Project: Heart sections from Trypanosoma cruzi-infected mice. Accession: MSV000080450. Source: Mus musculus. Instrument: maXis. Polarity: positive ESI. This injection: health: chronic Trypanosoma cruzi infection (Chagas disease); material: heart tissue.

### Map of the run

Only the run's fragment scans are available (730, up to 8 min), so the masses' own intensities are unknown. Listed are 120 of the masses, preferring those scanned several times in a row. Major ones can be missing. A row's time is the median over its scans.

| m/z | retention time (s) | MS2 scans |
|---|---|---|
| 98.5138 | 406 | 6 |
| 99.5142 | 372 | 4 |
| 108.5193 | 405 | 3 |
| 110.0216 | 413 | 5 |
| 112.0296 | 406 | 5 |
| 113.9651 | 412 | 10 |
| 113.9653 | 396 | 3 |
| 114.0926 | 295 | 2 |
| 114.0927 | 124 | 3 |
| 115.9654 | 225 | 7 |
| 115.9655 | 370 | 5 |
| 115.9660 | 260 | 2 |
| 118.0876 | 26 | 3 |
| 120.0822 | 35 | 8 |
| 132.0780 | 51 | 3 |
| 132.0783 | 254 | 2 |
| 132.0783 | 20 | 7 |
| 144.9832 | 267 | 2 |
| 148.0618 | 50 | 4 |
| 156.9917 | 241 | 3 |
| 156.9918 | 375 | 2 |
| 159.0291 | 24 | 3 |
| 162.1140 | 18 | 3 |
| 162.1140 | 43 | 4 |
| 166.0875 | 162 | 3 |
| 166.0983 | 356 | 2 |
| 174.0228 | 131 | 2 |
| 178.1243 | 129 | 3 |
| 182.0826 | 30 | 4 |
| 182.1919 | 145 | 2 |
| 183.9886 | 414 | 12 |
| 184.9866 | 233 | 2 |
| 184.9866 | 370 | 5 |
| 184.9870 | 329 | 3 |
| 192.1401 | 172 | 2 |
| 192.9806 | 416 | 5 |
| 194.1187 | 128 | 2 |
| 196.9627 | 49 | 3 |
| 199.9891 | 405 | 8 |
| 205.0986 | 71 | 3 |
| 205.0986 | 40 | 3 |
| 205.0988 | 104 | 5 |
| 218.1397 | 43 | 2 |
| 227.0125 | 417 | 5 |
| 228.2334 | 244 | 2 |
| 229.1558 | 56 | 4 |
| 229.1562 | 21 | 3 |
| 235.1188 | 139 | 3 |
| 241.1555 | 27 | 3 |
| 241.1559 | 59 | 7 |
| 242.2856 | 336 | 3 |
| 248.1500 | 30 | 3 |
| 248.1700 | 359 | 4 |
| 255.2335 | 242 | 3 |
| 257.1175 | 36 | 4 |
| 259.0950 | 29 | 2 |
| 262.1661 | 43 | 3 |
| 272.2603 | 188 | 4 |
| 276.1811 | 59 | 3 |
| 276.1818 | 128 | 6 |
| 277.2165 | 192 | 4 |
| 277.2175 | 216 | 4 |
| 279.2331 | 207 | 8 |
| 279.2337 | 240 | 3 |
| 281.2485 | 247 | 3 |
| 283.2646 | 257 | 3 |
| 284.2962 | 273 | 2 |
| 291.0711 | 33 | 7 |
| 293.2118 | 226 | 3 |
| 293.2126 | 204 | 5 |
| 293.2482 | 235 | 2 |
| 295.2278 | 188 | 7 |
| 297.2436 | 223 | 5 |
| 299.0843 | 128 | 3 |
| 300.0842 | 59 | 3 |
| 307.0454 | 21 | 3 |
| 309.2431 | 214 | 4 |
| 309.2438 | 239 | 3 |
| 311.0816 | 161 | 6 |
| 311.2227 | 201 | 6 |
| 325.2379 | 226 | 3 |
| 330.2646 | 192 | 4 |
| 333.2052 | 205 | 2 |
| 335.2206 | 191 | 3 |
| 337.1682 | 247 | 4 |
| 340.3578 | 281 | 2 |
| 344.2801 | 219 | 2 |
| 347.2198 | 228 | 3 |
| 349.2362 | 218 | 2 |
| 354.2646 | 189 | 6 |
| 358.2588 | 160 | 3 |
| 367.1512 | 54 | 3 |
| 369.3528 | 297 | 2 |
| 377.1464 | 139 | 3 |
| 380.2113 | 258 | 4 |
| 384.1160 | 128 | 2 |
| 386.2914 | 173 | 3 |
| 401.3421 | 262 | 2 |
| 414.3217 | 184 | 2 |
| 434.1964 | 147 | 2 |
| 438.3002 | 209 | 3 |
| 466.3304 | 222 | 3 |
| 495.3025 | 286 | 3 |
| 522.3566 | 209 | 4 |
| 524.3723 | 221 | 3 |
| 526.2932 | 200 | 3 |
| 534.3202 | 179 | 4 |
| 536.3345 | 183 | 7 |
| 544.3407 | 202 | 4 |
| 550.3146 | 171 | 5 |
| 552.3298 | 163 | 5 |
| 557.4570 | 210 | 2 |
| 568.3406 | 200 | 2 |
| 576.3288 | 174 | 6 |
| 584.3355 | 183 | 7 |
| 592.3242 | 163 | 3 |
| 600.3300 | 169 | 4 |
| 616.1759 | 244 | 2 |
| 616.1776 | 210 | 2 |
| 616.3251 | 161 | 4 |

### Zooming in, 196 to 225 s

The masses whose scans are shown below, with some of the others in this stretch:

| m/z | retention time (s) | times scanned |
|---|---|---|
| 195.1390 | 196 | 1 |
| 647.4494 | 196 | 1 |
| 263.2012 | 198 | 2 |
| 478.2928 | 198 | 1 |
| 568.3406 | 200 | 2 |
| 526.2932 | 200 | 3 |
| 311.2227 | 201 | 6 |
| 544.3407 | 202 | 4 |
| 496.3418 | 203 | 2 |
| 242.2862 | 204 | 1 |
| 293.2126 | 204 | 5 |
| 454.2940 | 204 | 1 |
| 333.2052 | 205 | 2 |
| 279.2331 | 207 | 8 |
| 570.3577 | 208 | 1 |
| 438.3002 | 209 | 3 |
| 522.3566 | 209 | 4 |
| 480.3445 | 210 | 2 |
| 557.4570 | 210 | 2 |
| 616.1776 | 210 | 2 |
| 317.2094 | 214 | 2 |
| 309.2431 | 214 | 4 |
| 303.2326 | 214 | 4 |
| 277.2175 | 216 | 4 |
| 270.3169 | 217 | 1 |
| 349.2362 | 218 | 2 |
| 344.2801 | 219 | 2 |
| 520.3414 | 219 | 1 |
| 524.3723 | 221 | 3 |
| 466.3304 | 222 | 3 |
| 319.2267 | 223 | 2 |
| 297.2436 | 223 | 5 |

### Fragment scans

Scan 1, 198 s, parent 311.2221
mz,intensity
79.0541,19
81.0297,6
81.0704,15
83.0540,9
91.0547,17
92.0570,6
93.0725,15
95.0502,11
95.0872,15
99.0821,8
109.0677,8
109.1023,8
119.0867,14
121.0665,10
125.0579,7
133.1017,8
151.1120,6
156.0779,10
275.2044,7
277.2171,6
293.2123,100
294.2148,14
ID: Ion formula C18H31O4+; adduct and structure open. This scan alone may not settle the call.
Fragment ions:
  79.0541 C6H7+
  81.0704 C6H9+
  91.0547 C7H7+
  93.0725 C7H9+
  95.0502 C6H7O+
  95.0872 C7H11+
  99.0821 C6H11O+
  109.0677 C7H9O+
  109.1023 C8H13+
  119.0867 C9H11+ (C9H20O4 lost)
  121.0665 C8H9O+ (C10H22O3 lost)
  133.1017 C10H13+ (C8H18O4 lost)
  151.1120 C10H15O+ (C8H16O3 lost)
  275.2044 C18H27O2+ (2 H2O lost)
  293.2123 C18H29O3+ (H2O lost)

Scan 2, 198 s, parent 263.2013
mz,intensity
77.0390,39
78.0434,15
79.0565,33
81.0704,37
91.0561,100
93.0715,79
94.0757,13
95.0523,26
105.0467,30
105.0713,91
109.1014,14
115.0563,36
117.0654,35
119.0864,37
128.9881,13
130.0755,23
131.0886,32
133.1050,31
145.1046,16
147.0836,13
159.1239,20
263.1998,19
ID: Ion formula probably C17H27O2+.
Fragment ions:
  77.0390 C6H5+ (C11H22O2 lost)
  79.0565 C6H7+ (C11H20O2 lost)
  81.0704 C6H9+ (C11H18O2 lost)
  91.0561 C7H7+ (C10H20O2 lost)
  93.0715 C7H9+ (C10H18O2 lost)
  105.0713 C8H9+ (C9H18O2 lost)
  109.1014 C8H13+ (C9H14O2 lost)
  115.0563 C9H7+
  119.0864 C9H11+ (C8H16O2 lost)
  131.0886 C10H11+ (C7H16O2 lost)
  145.1046 C11H13+ (C6H14O2 lost)
  147.0836 C10H11O+ (C7H16O lost)

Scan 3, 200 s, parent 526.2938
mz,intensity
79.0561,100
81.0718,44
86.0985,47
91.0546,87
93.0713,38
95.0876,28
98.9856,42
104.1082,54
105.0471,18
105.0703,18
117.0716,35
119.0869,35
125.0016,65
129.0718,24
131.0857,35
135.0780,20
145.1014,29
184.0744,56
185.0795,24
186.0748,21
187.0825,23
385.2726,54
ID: Ion formula probably C27H45NO7P+.
Fragment ions:
  79.0561 C6H7+
  81.0718 C6H9+
  86.0985 C5H12N+
  91.0546 C7H7+
  93.0713 C7H9+
  95.0876 C7H11+
  98.9856 H4O4P+
  104.1082 C5H14NO+
  105.0703 C8H9+
  117.0716 C9H9+
  119.0869 C9H11+
  125.0016 C2H6O4P+
  129.0718 C10H9+
  131.0857 C10H11+
  145.1014 C11H13+
  184.0744 C5H15NO4P+

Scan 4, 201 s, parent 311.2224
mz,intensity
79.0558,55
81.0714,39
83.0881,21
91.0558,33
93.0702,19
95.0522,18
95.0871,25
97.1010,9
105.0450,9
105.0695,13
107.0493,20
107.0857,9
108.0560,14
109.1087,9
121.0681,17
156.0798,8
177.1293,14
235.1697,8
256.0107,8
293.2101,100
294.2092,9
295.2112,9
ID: Ion formula probably C18H31O4+.
Fragment ions:
  79.0558 C6H7+
  81.0714 C6H9+
  83.0881 C6H11+
  91.0558 C7H7+
  93.0702 C7H9+
  95.0871 C7H11+
  97.1010 C7H13+
  105.0695 C8H9+
  107.0493 C7H7O+
  107.0857 C8H11+
  177.1293 C12H17O+ (C6H14O3 lost)
  235.1697 C15H23O2+ (C3H8O2 lost)

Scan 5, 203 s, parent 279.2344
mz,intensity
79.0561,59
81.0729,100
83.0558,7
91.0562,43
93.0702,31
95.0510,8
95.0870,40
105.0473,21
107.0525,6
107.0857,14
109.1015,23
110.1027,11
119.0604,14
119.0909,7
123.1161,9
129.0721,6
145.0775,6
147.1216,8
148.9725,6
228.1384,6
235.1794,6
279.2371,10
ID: Ion formula C18H31O2+; adduct and structure open. This scan alone may not settle the call.
Fragment ions:
  79.0561 C6H7+
  91.0562 C7H7+ (C11H24O2 lost)
  93.0702 C7H9+ (C11H22O2 lost)
  95.0510 C6H7O+ (C12H24O lost)
  95.0870 C7H11+ (C11H20O2 lost)
  107.0857 C8H11+ (C10H20O2 lost)
  109.1015 C8H13+ (C10H18O2 lost)
  129.0721 C10H9+
  279.2371 C18H31O2+ precursor

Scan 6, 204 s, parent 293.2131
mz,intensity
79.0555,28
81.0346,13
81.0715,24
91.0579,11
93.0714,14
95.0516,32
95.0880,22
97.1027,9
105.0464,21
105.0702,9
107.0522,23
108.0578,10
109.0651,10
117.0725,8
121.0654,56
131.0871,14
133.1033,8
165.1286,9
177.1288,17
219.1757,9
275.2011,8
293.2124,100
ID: Ion formula C18H29O3+; adduct and structure open. This scan alone may not settle the call.
Fragment ions:
  79.0555 C6H7+
  81.0346 C5H5O+
  81.0715 C6H9+
  93.0714 C7H9+
  95.0516 C6H7O+ (C12H22O2 lost)
  95.0880 C7H11+ (C11H18O3 lost)
  97.1027 C7H13+ (C11H16O3 lost)
  105.0702 C8H9+ (C10H20O3 lost)
  107.0522 C7H7O+ (C11H22O2 lost)
  109.0651 C7H9O+ (C11H20O2 lost)
  117.0725 C9H9+ (C9H20O3 lost)
  121.0654 C8H9O+ (C10H20O2 lost)
  131.0871 C10H11+ (C8H18O3 lost)
  133.1033 C10H13+ (C8H16O3 lost)
  165.1286 C11H17O+ (C7H12O2 lost)
  177.1288 C12H17O+ (C6H12O2 lost)
  219.1757 C15H23O+ (C3H6O2 lost)
  275.2011 C18H27O2+ (H2O lost)
  293.2124 C18H29O3+ precursor

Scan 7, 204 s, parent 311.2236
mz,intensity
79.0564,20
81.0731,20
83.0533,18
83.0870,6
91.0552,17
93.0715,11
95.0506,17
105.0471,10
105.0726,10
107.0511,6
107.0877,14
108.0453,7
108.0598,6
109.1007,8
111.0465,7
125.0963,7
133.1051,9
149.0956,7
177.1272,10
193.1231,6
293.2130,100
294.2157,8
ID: Likely formula C18H30O4 ([M+H]+, ion C18H31O4+).
Fragment ions:
  79.0564 C6H7+
  83.0870 C6H11+
  91.0552 C7H7+
  93.0715 C7H9+
  95.0506 C6H7O+
  105.0726 C8H9+
  107.0511 C7H7O+
  107.0877 C8H11+
  109.1007 C8H13+
  111.0465 C6H7O2+
  125.0963 C8H13O+ (C10H18O3 lost)
  193.1231 C12H17O2+ (C6H14O2 lost)
  293.2130 C18H29O3+ (H2O lost)

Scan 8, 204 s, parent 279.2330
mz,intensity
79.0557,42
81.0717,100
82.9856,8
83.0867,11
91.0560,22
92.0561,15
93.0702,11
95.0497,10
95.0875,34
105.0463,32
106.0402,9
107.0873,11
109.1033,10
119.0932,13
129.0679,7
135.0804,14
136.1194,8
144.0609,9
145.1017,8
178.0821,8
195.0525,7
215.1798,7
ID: Ion formula C18H31O2+; adduct and structure open.
Fragment ions:
  79.0557 C6H7+
  81.0717 C6H9+ (C12H22O2 lost)
  83.0867 C6H11+ (C12H20O2 lost)
  91.0560 C7H7+ (C11H24O2 lost)
  93.0702 C7H9+ (C11H22O2 lost)
  95.0497 C6H7O+ (C12H24O lost)
  95.0875 C7H11+ (C11H20O2 lost)
  107.0873 C8H11+ (C10H20O2 lost)
  109.1033 C8H13+ (C10H18O2 lost)
  135.0804 C9H11O+ (C9H20O lost)
  145.1017 C11H13+
  215.1798 C16H23+

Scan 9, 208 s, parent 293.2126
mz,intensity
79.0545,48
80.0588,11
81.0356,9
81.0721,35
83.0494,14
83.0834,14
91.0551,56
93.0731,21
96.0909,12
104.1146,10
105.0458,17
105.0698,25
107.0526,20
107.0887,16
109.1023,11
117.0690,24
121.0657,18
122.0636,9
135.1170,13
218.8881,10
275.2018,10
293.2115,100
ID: Comes out with scan 7, and the two masses fit one molecule, C18H30O4, as [M+H]+ there and [M+H-H2O]+ here. So this ion is probably C18H29O3+.

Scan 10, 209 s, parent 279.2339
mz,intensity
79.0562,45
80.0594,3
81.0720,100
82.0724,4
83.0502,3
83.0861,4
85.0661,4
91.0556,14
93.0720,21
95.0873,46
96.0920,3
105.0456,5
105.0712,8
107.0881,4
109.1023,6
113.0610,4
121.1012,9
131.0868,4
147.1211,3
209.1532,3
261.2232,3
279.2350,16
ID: Ion formula C18H31O2+; adduct and structure open.
Fragment ions:
  79.0562 C6H7+
  81.0720 C6H9+ (C12H22O2 lost)
  83.0861 C6H11+ (C12H20O2 lost)
  91.0556 C7H7+ (C11H24O2 lost)
  93.0720 C7H9+ (C11H22O2 lost)
  95.0873 C7H11+ (C11H20O2 lost)
  105.0712 C8H9+ (C10H22O2 lost)
  107.0881 C8H11+ (C10H20O2 lost)
  109.1023 C8H13+ (C10H18O2 lost)
  113.0610 C6H9O2+ (C12H22 lost)
  121.1012 C9H13+ (C9H18O2 lost)
  131.0868 C10H11+
  279.2350 C18H31O2+ precursor

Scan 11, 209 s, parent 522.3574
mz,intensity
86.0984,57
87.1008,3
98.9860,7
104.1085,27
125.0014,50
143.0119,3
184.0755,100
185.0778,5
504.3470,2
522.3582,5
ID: lysophosphatidylcholine; LPC 18:1; C26H52NO7P; [M+H]+.
Fragment ions:
  86.0984 C5H12N+
  98.9860 H4O4P+
  104.1085 C5H14NO+
  125.0014 C2H6O4P+
  522.3582 C26H53NO7P+ precursor

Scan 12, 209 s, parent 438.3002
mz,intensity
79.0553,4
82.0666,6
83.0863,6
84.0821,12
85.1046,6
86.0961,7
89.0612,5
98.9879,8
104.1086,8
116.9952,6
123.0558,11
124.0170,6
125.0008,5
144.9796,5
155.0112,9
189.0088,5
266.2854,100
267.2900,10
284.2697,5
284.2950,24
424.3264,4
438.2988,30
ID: Likely formula C21H44NO6P ([M+H]+, ion C21H45NO6P+). Likely class: Glycerophospholipids.
Fragment ions:
  79.0553 C6H7+
  82.0666 C5H8N+
  83.0863 C6H11+
  84.0821 C5H10N+
  86.0961 C5H12N+
  104.1086 C5H14NO+
  124.0170 C2H7NO3P+
  125.0008 C2H6O4P+
  155.0112 C3H8O5P+
  266.2854 C18H36N+ (C3H9O6P lost)
  284.2950 C18H38NO+ (C3H7O5P lost)
  438.2988 C21H45NO6P+ precursor

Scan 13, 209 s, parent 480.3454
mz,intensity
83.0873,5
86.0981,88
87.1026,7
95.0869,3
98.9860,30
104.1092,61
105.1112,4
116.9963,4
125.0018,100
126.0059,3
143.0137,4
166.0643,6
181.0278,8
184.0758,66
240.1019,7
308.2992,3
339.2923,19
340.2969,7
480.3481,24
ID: Likely formula C24H50NO6P ([M+H]+, ion C24H51NO6P+). Likely class: Glycerophospholipids.
Fragment ions:
  83.0873 C6H11+
  86.0981 C5H12N+
  98.9860 H4O4P+
  104.1092 C5H14NO+
  125.0018 C2H6O4P+
  166.0643 C5H13NO3P+
  181.0278 C5H10O5P+
  339.2923 C21H39O3+
  480.3481 C24H51NO6P+ precursor

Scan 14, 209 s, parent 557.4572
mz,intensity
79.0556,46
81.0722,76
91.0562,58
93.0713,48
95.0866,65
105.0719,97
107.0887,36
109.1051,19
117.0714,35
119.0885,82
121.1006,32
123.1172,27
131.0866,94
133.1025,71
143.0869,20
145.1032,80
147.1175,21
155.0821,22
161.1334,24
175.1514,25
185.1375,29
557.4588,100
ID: Ion formula probably C36H61O4+.
Fragment ions:
  79.0556 C6H7+
  81.0722 C6H9+
  91.0562 C7H7+
  93.0713 C7H9+
  95.0866 C7H11+
  105.0719 C8H9+
  117.0714 C9H9+
  119.0885 C9H11+
  123.1172 C9H15+
  131.0866 C10H11+
  133.1025 C10H13+
  143.0869 C11H11+
  145.1032 C11H13+
  147.1175 C11H15+
  161.1334 C12H17+
  175.1514 C13H19+
  557.4588 C36H61O4+ precursor

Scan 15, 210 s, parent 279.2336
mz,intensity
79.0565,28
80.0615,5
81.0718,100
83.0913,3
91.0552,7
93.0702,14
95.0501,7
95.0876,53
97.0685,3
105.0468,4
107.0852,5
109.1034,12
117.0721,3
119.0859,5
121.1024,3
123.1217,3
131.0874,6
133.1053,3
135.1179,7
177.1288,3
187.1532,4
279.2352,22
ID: Ion formula C18H31O2+; adduct and structure open. Likely class: Fatty Acyls.
Fragment ions:
  79.0565 C6H7+
  81.0718 C6H9+ (C12H22O2 lost)
  91.0552 C7H7+ (C11H24O2 lost)
  93.0702 C7H9+ (C11H22O2 lost)
  95.0501 C6H7O+ (C12H24O lost)
  95.0876 C7H11+ (C11H20O2 lost)
  107.0852 C8H11+ (C10H20O2 lost)
  109.1034 C8H13+ (C10H18O2 lost)
  119.0859 C9H11+ (C9H20O2 lost)
  131.0874 C10H11+
  135.1179 C10H15+ (C8H16O2 lost)
  279.2352 C18H31O2+ precursor

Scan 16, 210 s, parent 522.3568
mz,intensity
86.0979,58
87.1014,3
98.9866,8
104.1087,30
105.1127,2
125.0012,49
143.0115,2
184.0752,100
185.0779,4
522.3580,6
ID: Level 3: LPC 18:1 | C26H52NO7P | [M+H]+.
Fragment ions:
  86.0979 C5H12N+
  98.9866 H4O4P+
  104.1087 C5H14NO+
  125.0012 C2H6O4P+
  184.0752 C5H15NO4P+
  522.3580 C26H53NO7P+ precursor

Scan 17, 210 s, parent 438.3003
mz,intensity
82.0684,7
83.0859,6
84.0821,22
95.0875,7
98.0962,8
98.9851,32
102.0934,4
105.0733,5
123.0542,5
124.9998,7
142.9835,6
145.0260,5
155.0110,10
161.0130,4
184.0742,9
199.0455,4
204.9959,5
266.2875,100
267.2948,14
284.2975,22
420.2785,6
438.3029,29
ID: Probably LPE O-16:1, C21H44NO6P, as [M+H]+.
Fragment ions:
  83.0859 C6H11+
  84.0821 C5H10N+
  95.0875 C7H11+
  98.0962 C6H12N+
  98.9851 H4O4P+
  102.0934 C5H12NO+
  124.9998 C2H6O4P+
  145.0260 C2H10O5P+
  155.0110 C3H8O5P+
  184.0742 C5H15NO4P+
  266.2875 C18H36N+ (C3H9O6P lost)
  284.2975 C18H38NO+ (C3H7O5P lost)
  438.3029 C21H45NO6P+ precursor

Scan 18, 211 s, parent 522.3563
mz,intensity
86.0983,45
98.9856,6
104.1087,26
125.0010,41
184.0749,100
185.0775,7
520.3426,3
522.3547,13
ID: [M+H]+ of LPC 18:1, C26H52NO7P (rule-based lipid annotation).
Fragment ions:
  86.0983 C5H12N+
  98.9856 H4O4P+
  104.1087 C5H14NO+
  125.0010 C2H6O4P+
  184.0749 C5H15NO4P+

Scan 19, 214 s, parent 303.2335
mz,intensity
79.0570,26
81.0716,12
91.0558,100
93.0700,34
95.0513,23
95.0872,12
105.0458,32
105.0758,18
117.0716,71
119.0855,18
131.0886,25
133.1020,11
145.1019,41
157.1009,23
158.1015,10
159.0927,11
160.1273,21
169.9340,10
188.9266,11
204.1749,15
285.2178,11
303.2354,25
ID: Ion formula C20H31O2+; adduct and structure open.
Fragment ions:
  79.0570 C6H7+
  81.0716 C6H9+
  91.0558 C7H7+
  93.0700 C7H9+
  95.0513 C6H7O+
  95.0872 C7H11+
  117.0716 C9H9+ (C11H22O2 lost)
  119.0855 C9H11+ (C11H20O2 lost)
  131.0886 C10H11+ (C10H20O2 lost)
  133.1020 C10H13+ (C10H18O2 lost)
  145.1019 C11H13+ (C9H18O2 lost)
  303.2354 C20H31O2+ precursor

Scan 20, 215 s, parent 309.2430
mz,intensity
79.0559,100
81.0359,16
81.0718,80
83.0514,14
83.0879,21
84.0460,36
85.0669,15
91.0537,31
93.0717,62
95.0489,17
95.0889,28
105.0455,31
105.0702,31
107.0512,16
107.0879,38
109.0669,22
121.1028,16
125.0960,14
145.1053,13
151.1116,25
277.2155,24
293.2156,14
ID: Ion formula C19H33O3+; adduct and structure open. Likely class: Fatty Acyls.
Fragment ions:
  79.0559 C6H7+
  81.0359 C5H5O+
  81.0718 C6H9+
  83.0514 C5H7O+
  83.0879 C6H11+
  85.0669 C5H9O+
  91.0537 C7H7+
  93.0717 C7H9+
  95.0489 C6H7O+
  105.0702 C8H9+
  107.0512 C7H7O+
  107.0879 C8H11+
  109.0669 C7H9O+
  121.1028 C9H13+ (C10H20O3 lost)
  125.0960 C8H13O+ (C11H20O2 lost)
  151.1116 C10H15O+ (C9H18O2 lost)
  293.2156 C18H29O3+ (CH4 lost)

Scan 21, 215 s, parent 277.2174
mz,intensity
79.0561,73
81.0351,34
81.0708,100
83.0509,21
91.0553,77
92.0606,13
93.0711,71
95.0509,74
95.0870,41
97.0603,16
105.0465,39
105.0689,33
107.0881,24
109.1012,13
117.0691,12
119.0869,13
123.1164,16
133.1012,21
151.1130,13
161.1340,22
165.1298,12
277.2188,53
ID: Ion formula C18H29O2+; adduct and structure open.
Fragment ions:
  79.0561 C6H7+ (C12H22O2 lost)
  81.0351 C5H5O+ (C13H24O lost)
  81.0708 C6H9+ (C12H20O2 lost)
  83.0509 C5H7O+ (C13H22O lost)
  91.0553 C7H7+ (C11H22O2 lost)
  93.0711 C7H9+ (C11H20O2 lost)
  95.0509 C6H7O+ (C12H22O lost)
  95.0870 C7H11+ (C11H18O2 lost)
  107.0881 C8H11+ (C10H18O2 lost)
  109.1012 C8H13+ (C10H16O2 lost)
  119.0869 C9H11+ (C9H18O2 lost)
  123.1164 C9H15+ (C9H14O2 lost)
  133.1012 C10H13+ (C8H16O2 lost)
  151.1130 C10H15O+ (C8H14O lost)
  161.1340 C12H17+ (C6H12O2 lost)
  165.1298 C11H17O+ (C7H12O lost)
  277.2188 C18H29O2+ precursor

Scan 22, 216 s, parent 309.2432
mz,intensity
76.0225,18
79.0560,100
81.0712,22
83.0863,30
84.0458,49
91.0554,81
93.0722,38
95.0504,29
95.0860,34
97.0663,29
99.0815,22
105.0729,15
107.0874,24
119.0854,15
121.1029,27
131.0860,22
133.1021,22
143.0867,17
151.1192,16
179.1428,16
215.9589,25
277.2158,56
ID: Ion formula C19H33O3+; adduct and structure open.
Fragment ions:
  79.0560 C6H7+
  81.0712 C6H9+
  83.0863 C6H11+
  91.0554 C7H7+
  93.0722 C7H9+
  95.0504 C6H7O+
  95.0860 C7H11+
  97.0663 C6H9O+
  99.0815 C6H11O+
  105.0729 C8H9+
  107.0874 C8H11+
  119.0854 C9H11+ (C10H22O3 lost)
  121.1029 C9H13+ (C10H20O3 lost)
  131.0860 C10H11+
  133.1021 C10H13+ (C9H20O3 lost)
  143.0867 C11H11+

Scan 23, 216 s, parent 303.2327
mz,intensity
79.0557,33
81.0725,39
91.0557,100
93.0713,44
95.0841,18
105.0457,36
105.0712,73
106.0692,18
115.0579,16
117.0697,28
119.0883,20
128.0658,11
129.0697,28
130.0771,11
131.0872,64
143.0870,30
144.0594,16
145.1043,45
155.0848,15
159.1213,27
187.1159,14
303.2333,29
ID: Ion formula C20H31O2+; adduct and structure open. Likely class: Steroids and steroid derivatives.
Fragment ions:
  79.0557 C6H7+
  81.0725 C6H9+
  91.0557 C7H7+
  93.0713 C7H9+
  105.0712 C8H9+ (C12H22O2 lost)
  117.0697 C9H9+ (C11H22O2 lost)
  119.0883 C9H11+ (C11H20O2 lost)
  129.0697 C10H9+ (C10H22O2 lost)
  131.0872 C10H11+ (C10H20O2 lost)
  143.0870 C11H11+ (C9H20O2 lost)
  145.1043 C11H13+ (C9H18O2 lost)
  187.1159 C13H15O+ (C7H16O lost)
  303.2333 C20H31O2+ precursor
Possible structures for C20H30O2 [M+H]+ (probability):
  0.07 Methyl-1-testosterone, CC12C=CC(=O)CC1CCC1C2CCC2(C)C1CCC2(C)O
  0.04 CC1CC2C(CCC3(C)C(O)CCC23)C2(C)C=CC(=O)CC12
  0.89 none of these

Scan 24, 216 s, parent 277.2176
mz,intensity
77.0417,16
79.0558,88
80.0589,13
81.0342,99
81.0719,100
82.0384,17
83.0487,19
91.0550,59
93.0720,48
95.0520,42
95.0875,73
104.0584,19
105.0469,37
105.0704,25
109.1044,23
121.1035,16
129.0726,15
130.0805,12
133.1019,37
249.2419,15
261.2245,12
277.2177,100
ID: Ion formula C18H29O2+; adduct and structure open.
Fragment ions:
  79.0558 C6H7+ (C12H22O2 lost)
  81.0342 C5H5O+ (C13H24O lost)
  81.0719 C6H9+ (C12H20O2 lost)
  83.0487 C5H7O+ (C13H22O lost)
  91.0550 C7H7+ (C11H22O2 lost)
  93.0720 C7H9+ (C11H20O2 lost)
  95.0520 C6H7O+ (C12H22O lost)
  95.0875 C7H11+ (C11H18O2 lost)
  105.0704 C8H9+ (C10H20O2 lost)
  121.1035 C9H13+ (C9H16O2 lost)
  129.0726 C10H9+
  133.1019 C10H13+ (C8H16O2 lost)
  277.2177 C18H29O2+ precursor

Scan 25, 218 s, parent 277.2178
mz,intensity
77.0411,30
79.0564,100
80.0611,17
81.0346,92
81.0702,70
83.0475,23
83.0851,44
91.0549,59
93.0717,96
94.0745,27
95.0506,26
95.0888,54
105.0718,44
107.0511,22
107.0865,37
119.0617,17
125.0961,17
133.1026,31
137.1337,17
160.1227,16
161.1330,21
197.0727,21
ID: Ion formula C18H29O2+; adduct and structure open.
Fragment ions:
  77.0411 C6H5+
  79.0564 C6H7+ (C12H22O2 lost)
  81.0346 C5H5O+ (C13H24O lost)
  81.0702 C6H9+ (C12H20O2 lost)
  83.0851 C6H11+ (C12H18O2 lost)
  91.0549 C7H7+ (C11H22O2 lost)
  93.0717 C7H9+ (C11H20O2 lost)
  95.0506 C6H7O+ (C12H22O lost)
  105.0718 C8H9+ (C10H20O2 lost)
  107.0511 C7H7O+ (C11H22O lost)
  107.0865 C8H11+ (C10H18O2 lost)
  125.0961 C8H13O+ (C10H16O lost)
  133.1026 C10H13+ (C8H16O2 lost)
  137.1337 C10H17+ (C8H12O2 lost)
  161.1330 C12H17+ (C6H12O2 lost)

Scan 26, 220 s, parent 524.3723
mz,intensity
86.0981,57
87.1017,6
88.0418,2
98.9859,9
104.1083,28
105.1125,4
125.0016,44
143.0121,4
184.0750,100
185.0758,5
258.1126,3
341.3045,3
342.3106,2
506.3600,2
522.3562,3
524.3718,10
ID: Lipid: LPC 18:0 (C26H54NO7P, [M+H]+).
Fragment ions:
  86.0981 C5H12N+
  98.9859 H4O4P+
  104.1083 C5H14NO+
  125.0016 C2H6O4P+
  143.0121 C2H8O5P+
  184.0750 C5H15NO4P+
  524.3718 C26H55NO7P+ precursor

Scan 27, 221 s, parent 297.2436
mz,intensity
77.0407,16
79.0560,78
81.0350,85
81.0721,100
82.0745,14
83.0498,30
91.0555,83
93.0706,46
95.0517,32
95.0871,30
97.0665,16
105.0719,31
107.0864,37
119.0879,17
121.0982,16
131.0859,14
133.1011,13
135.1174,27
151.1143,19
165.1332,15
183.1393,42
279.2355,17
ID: Ion formula C18H33O3+; adduct and structure open.
Fragment ions:
  77.0407 C6H5+
  79.0560 C6H7+
  81.0350 C5H5O+
  81.0721 C6H9+
  83.0498 C5H7O+
  91.0555 C7H7+
  93.0706 C7H9+
  95.0517 C6H7O+
  95.0871 C7H11+
  97.0665 C6H9O+
  105.0719 C8H9+
  107.0864 C8H11+ (C10H22O3 lost)
  119.0879 C9H11+
  131.0859 C10H11+
  133.1011 C10H13+
  135.1174 C10H15+ (C8H18O3 lost)
  151.1143 C10H15O+ (C8H18O2 lost)
  183.1393 C11H19O2+ (C7H14O lost)
  279.2355 C18H31O2+ (H2O lost)

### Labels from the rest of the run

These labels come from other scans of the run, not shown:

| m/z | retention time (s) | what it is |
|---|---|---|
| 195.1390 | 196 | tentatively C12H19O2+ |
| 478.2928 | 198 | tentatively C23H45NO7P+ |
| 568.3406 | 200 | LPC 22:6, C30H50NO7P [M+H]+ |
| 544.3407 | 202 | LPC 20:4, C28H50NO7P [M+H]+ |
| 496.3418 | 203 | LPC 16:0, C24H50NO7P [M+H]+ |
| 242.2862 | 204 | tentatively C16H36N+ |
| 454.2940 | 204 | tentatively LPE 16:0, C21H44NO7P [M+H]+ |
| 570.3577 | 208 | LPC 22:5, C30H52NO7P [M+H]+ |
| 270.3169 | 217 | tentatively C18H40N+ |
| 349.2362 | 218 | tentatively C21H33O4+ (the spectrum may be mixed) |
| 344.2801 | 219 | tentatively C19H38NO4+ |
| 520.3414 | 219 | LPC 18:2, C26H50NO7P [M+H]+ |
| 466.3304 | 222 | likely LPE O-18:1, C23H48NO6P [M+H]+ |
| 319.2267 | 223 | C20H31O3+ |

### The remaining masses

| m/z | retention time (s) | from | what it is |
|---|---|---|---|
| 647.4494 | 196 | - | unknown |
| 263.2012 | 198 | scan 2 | tentatively C17H27O2+ |
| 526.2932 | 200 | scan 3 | tentatively C27H45NO7P+ |
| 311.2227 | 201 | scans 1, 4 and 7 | probably C18H30O4 [M+H]+ |
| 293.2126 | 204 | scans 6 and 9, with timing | probably [M+H-H2O]+ of the molecule that gives 311.2227 (C18H30O4) |
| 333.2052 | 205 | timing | probably [M+Na]+ of the molecule that gives 311.2227 (C18H30O4) |
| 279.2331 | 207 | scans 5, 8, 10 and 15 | probably C18H31O2+ |
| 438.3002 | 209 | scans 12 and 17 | likely LPE O-16:1, C21H44NO6P [M+H]+ |
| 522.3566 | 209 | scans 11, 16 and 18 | LPC 18:1, C26H52NO7P [M+H]+ |
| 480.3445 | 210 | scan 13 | probably C24H50NO6P [M+H]+ |
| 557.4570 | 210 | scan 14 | tentatively C36H61O4+ |
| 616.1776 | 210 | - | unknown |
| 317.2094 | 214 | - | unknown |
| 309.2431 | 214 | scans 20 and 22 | C19H33O3+ |
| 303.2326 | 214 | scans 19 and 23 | C20H31O2+ |
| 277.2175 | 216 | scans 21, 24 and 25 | C18H29O2+ |
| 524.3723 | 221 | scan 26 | LPC 18:0, C26H54NO7P [M+H]+ |
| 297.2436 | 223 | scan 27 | C18H33O3+ |

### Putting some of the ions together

- At 201 s, 3 masses probably come from one molecule, C18H30O4: 311.2227 [M+H]+, 333.2052 [M+Na]+ and 293.2126 [M+H-H2O]+.